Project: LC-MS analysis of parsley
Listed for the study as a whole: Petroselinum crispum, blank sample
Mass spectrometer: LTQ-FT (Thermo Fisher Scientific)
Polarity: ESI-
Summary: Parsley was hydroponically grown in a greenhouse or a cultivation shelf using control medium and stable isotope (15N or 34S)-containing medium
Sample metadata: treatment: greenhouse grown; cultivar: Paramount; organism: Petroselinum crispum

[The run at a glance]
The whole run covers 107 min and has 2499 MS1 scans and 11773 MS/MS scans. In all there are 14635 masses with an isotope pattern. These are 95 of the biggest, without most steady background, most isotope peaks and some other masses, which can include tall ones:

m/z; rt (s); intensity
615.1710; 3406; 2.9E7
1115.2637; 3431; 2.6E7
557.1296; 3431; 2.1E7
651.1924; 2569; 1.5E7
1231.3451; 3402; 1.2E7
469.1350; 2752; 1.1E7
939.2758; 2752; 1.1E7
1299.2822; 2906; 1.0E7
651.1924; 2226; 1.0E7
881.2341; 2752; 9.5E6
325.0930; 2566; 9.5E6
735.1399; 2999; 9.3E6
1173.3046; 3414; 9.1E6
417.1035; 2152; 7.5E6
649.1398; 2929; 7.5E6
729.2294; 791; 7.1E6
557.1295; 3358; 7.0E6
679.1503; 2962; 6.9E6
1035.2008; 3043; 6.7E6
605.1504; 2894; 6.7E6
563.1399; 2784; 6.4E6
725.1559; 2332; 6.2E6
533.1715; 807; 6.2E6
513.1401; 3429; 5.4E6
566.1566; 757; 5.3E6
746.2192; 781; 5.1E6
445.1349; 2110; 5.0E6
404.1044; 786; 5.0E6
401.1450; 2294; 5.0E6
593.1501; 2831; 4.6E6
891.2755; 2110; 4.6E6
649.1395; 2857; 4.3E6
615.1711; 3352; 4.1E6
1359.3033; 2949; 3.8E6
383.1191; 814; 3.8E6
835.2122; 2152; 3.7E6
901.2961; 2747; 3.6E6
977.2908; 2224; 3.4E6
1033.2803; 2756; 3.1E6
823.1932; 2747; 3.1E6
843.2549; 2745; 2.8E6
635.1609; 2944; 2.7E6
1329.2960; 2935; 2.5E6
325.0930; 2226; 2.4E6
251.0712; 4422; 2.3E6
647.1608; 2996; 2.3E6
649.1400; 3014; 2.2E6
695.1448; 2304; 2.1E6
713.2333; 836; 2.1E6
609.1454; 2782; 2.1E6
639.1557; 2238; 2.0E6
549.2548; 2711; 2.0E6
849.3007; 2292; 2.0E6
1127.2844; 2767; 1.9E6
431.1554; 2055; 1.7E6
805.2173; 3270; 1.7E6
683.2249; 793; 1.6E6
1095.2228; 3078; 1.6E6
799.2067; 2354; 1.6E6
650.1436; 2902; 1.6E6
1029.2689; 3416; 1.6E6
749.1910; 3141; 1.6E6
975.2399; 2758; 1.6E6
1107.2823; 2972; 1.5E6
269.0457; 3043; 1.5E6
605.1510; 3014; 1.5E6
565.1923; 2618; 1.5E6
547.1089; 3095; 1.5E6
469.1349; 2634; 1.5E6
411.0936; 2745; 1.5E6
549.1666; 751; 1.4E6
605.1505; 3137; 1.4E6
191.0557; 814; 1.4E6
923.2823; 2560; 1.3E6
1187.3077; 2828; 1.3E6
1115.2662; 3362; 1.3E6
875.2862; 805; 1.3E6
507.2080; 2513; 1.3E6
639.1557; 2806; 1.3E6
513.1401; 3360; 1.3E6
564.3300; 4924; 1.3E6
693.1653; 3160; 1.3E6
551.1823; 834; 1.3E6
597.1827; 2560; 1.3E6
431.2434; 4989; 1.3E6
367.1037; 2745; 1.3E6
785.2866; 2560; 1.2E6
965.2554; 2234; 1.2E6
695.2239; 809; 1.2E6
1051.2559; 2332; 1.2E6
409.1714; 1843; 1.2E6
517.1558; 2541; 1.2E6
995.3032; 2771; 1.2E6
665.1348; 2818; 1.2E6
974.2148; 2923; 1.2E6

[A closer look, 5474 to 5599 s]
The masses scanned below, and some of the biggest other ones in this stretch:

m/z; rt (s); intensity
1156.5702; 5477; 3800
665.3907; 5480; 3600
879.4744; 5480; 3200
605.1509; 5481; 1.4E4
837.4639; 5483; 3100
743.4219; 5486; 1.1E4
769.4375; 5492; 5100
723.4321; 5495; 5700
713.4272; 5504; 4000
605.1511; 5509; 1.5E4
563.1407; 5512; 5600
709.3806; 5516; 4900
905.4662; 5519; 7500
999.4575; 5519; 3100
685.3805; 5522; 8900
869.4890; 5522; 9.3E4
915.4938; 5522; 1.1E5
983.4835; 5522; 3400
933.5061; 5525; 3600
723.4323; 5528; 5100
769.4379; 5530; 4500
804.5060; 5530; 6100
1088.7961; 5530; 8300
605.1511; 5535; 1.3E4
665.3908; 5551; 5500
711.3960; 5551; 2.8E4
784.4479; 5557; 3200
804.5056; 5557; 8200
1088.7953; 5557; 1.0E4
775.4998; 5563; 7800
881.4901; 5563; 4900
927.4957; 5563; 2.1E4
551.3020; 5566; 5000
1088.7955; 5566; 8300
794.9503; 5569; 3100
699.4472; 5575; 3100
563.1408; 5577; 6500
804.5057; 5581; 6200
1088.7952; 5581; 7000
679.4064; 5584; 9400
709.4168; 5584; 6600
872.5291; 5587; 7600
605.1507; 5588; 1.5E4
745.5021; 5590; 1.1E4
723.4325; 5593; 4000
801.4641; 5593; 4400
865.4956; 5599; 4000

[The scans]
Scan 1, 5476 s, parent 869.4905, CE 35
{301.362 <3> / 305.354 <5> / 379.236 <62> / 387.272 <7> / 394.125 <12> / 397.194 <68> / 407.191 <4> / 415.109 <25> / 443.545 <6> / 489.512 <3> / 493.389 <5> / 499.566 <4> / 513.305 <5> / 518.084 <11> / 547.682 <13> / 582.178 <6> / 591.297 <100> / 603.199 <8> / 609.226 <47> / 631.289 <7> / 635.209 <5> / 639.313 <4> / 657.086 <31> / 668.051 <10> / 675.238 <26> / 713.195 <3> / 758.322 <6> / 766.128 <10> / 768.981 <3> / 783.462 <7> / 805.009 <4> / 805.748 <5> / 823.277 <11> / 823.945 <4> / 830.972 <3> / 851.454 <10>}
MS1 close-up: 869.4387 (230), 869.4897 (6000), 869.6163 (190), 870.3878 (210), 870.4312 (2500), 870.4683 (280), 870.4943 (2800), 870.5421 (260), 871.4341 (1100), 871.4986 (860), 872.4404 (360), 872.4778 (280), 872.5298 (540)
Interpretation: Tentative composition C45H73O16-. This scan alone may not settle the call.

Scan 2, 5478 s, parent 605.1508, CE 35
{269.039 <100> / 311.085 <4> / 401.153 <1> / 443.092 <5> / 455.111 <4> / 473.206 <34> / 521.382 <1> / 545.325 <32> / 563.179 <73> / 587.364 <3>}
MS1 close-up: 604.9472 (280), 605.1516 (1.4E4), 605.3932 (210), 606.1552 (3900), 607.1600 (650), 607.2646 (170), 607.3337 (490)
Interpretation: Tentative composition C28H29O15-. Some main peaks are unassigned, so the spectrum may be mixed.

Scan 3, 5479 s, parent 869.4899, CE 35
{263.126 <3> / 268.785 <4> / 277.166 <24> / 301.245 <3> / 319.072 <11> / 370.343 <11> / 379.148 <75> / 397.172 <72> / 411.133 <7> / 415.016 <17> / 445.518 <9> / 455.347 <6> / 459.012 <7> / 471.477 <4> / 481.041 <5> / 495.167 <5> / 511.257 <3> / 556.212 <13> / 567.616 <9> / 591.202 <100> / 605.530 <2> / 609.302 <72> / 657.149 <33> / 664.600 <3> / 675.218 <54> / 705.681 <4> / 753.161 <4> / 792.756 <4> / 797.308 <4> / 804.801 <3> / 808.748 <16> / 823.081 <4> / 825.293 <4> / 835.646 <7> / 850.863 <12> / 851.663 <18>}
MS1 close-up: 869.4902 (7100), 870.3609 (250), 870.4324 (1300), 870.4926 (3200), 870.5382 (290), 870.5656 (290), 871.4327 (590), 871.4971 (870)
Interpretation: Tentative composition C45H73O16-. This scan alone may not settle the call. Some main peaks are unassigned, so the spectrum may be mixed.

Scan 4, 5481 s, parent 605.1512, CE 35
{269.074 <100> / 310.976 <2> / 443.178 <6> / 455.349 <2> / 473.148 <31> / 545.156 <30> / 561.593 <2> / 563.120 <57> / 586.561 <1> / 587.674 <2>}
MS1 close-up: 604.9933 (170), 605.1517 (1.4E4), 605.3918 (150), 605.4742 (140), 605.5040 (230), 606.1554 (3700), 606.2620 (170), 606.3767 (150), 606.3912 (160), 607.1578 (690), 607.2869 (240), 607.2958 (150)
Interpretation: Tentative composition C28H29O15-. This scan alone may not settle the call. Some main peaks are unassigned, so the spectrum may be mixed.

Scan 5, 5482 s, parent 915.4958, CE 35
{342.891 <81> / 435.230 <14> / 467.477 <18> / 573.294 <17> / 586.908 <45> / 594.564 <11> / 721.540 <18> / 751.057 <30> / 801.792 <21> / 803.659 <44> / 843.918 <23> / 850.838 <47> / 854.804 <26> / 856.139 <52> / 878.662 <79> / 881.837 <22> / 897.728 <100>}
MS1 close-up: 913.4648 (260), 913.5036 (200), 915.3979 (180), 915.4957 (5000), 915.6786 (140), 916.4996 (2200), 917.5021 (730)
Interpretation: Elutes with scan 1, and together they fit one molecule, C45H74O16, as [M-H]- there and [M+HCOO]- here. So this ion is probably C46H75O18-.

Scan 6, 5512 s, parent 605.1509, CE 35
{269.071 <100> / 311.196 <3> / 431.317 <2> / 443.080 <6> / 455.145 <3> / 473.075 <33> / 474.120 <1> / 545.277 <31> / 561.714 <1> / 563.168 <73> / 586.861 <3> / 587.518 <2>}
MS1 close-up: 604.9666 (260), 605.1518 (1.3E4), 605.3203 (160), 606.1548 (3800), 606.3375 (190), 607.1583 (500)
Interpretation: Tentative composition C28H29O15-. Some main peaks are unassigned, so the spectrum may be mixed.

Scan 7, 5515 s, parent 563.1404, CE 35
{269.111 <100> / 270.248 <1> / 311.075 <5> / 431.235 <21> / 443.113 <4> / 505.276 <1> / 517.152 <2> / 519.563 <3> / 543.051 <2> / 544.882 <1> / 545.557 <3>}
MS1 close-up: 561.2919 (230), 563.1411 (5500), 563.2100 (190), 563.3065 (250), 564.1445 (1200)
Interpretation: The ion is C26H27O14-. This scan alone may not settle the call. Some main peaks are unassigned, so the spectrum may be mixed.

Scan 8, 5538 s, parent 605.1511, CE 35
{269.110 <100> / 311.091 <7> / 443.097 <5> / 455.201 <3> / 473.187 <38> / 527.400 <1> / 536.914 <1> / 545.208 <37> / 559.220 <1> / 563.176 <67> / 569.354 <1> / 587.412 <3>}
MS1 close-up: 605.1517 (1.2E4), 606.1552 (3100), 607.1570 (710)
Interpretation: Tentative composition C28H29O15-. This scan alone may not settle the call. Some main peaks are unassigned, so the spectrum may be mixed.

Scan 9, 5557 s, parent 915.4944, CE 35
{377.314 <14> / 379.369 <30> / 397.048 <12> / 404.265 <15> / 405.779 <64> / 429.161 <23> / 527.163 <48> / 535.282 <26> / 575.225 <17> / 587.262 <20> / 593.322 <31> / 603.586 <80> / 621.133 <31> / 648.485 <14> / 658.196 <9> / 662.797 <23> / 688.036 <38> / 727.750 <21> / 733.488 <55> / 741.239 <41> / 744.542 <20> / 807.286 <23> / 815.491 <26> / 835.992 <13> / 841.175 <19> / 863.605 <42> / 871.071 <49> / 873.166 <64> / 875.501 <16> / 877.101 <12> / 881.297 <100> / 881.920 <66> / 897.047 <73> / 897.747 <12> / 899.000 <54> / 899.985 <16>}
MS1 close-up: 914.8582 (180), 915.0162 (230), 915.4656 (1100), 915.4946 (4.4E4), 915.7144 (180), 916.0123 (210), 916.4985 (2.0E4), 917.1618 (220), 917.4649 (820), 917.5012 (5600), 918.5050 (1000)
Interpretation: This mass peaks at the same time as that of scan 1, and the two masses fit one molecule, C45H74O16, as [M-H]- there and [M+HCOO]- here. So this ion is probably C46H75O18-.

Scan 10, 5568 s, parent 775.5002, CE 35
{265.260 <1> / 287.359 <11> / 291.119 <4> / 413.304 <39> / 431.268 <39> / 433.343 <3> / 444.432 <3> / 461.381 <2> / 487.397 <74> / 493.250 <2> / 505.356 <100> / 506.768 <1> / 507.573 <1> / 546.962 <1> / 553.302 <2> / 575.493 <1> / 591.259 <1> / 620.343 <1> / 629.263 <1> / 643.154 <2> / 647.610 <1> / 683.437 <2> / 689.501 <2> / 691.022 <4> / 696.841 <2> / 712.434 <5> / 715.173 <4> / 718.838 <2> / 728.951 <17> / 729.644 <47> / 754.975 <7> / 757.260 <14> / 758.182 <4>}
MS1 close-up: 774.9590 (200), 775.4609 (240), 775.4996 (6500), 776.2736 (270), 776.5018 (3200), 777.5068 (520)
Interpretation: Tentative composition C44H71O11-. This scan alone may not settle the call.

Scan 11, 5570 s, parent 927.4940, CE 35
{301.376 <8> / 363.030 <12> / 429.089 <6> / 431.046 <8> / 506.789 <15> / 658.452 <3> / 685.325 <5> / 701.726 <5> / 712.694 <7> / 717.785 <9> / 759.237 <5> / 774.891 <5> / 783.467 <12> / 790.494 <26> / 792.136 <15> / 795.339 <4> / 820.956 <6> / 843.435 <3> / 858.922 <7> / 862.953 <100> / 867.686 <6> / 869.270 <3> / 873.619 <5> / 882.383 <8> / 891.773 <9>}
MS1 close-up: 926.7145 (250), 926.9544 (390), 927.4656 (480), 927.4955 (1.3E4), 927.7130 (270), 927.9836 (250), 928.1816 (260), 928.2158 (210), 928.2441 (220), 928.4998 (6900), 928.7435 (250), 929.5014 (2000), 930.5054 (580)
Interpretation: Tentative composition C47H75O18-. Some main peaks are unassigned, so the spectrum may be mixed.

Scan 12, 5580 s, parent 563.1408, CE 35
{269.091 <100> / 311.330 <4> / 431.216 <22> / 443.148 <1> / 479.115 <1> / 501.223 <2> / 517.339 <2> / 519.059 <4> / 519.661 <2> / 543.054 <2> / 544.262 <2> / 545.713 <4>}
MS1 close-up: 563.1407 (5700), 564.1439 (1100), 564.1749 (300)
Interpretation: The ion is C26H27O14-. This scan alone may not settle the call. Some main peaks are unassigned, so the spectrum may be mixed.

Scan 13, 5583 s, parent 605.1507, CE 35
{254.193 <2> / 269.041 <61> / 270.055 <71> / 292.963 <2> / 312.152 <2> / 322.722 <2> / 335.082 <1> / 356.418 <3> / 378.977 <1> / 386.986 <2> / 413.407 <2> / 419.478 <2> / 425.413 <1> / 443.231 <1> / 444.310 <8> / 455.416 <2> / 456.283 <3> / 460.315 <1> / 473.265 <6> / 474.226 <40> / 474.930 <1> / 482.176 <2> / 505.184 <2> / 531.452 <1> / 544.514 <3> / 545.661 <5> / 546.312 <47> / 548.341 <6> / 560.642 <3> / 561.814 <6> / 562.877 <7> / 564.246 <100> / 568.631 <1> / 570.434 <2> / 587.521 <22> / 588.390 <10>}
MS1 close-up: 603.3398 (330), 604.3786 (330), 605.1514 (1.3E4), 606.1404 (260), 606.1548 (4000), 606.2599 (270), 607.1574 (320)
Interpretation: Tentative composition C28H29O15-. Some main peaks are unassigned, so the spectrum may be mixed.

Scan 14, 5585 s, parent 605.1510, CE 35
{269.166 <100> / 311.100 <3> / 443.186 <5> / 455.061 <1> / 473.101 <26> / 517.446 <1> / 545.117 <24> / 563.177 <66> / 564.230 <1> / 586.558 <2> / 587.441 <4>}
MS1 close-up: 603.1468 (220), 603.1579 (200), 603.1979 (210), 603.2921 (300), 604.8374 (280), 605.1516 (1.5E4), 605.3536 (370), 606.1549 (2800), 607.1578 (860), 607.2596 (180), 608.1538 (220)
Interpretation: Tentative composition C28H29O15-. This scan alone may not settle the call. Some main peaks are unassigned, so the spectrum may be mixed.

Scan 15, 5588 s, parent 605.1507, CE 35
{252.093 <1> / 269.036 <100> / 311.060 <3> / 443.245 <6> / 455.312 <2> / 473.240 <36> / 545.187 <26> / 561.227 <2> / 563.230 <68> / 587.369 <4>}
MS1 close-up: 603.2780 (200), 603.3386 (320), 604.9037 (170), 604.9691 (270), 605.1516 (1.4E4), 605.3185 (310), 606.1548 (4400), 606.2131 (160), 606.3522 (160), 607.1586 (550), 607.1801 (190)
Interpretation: Tentative composition C28H29O15-. This scan alone may not settle the call. Some main peaks are unassigned, so the spectrum may be mixed.

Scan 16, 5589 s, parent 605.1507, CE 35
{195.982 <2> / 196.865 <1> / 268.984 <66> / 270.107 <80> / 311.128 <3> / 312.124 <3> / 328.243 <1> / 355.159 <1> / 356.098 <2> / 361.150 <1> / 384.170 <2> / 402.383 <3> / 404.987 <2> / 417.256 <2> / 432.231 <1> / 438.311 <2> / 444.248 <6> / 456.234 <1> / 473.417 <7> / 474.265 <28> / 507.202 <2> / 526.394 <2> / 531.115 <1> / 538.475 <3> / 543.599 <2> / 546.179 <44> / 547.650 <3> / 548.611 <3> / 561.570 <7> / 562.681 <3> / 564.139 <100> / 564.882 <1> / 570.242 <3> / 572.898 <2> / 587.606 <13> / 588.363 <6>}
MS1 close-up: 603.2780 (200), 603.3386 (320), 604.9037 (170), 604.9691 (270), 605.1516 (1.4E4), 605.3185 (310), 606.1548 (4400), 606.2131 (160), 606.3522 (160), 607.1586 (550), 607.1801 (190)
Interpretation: Tentative composition C28H29O15-. This scan alone may not settle the call. Some main peaks are unassigned, so the spectrum may be mixed.

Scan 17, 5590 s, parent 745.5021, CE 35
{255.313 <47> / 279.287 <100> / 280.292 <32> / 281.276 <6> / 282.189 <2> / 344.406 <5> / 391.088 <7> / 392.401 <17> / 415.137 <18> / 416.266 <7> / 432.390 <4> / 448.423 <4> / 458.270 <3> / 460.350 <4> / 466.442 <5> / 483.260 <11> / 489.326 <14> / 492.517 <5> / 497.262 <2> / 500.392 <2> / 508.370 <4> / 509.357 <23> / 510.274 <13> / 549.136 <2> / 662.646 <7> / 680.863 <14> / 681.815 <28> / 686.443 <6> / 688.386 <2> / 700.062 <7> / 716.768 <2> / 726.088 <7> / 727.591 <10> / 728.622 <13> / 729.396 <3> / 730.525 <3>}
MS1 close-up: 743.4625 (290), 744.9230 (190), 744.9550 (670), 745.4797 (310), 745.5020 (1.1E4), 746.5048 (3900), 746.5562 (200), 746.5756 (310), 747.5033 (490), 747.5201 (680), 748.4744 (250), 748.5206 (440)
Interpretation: Tentative composition C40H74O10P-. This scan alone may not settle the call. Some main peaks are unassigned, so the spectrum may be mixed.

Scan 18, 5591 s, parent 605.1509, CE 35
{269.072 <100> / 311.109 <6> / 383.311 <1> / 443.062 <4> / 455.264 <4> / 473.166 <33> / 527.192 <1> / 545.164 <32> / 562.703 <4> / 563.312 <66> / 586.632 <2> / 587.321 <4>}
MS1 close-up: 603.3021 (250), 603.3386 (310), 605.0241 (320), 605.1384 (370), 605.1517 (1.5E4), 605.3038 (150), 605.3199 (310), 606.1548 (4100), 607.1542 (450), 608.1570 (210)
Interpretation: Tentative composition C28H29O15-. This scan alone may not settle the call. Some main peaks are unassigned, so the spectrum may be mixed.

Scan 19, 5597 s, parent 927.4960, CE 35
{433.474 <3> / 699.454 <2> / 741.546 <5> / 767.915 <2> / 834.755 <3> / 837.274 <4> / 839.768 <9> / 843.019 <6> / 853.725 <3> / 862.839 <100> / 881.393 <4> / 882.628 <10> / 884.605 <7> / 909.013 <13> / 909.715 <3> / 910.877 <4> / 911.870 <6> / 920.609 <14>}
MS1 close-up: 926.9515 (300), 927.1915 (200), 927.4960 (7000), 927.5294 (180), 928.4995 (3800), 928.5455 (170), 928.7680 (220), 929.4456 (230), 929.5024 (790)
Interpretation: Tentative composition C47H75O18-. This scan alone may not settle the call. Some main peaks are unassigned, so the spectrum may be mixed.

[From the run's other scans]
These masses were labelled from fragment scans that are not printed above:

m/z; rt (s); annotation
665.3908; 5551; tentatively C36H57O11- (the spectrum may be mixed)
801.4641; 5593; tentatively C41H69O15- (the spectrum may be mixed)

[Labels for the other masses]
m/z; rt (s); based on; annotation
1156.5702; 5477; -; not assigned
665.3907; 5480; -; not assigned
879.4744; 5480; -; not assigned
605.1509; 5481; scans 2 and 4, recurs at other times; tentatively C28H29O15- (the spectrum may be mixed) (perhaps background, or a peak's tail)
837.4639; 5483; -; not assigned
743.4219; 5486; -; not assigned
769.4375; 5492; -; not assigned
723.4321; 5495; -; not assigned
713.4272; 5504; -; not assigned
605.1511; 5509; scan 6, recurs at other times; tentatively C28H29O15- (the spectrum may be mixed) (perhaps background, or a peak's tail)
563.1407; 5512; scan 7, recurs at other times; probably C26H27O14- (the spectrum may be mixed) (perhaps background, or a peak's tail)
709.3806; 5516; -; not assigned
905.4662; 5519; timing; probably [M+Cl]- of the molecule that gives 869.4890 (tentatively C45H74O16)
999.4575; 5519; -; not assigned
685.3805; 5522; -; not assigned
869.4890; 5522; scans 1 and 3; tentatively C45H73O16-, which with 915.4938, 905.4662 and 983.4835 fits [M-H]- of C45H74O16
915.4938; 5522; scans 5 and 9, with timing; probably [M+HCOO]- of the molecule that gives 869.4890 (tentatively C45H74O16)
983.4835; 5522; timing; probably [M+CF3COO]- of the molecule that gives 869.4890 (tentatively C45H74O16)
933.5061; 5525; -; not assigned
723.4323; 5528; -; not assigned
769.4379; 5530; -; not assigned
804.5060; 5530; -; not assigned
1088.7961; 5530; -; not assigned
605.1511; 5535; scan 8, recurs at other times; tentatively C28H29O15- (the spectrum may be mixed) (perhaps background, or a peak's tail)
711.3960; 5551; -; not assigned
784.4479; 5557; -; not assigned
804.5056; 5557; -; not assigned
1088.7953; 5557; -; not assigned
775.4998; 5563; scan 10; tentatively C44H71O11-
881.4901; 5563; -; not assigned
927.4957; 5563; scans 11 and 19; tentatively C47H75O18- (the spectrum may be mixed)
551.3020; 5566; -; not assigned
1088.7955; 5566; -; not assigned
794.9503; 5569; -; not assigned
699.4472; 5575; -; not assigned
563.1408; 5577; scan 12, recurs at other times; probably C26H27O14- (the spectrum may be mixed) (perhaps background, or a peak's tail)
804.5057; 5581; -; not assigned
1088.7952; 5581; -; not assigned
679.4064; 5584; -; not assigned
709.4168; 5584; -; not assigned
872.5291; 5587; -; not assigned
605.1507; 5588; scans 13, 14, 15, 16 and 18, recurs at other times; tentatively C28H29O15- (the spectrum may be mixed) (perhaps background, or a peak's tail)
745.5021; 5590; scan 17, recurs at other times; tentatively C40H74O10P- (the spectrum may be mixed) (perhaps background, or a peak's tail)
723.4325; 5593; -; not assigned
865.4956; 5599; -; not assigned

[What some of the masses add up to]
- At 5522 s, 4 masses probably come from one molecule, C45H74O16: 869.4890 [M-H]-, 915.4938 [M+HCOO]-, 905.4662 [M+Cl]- and 983.4835 [M+CF3COO]-.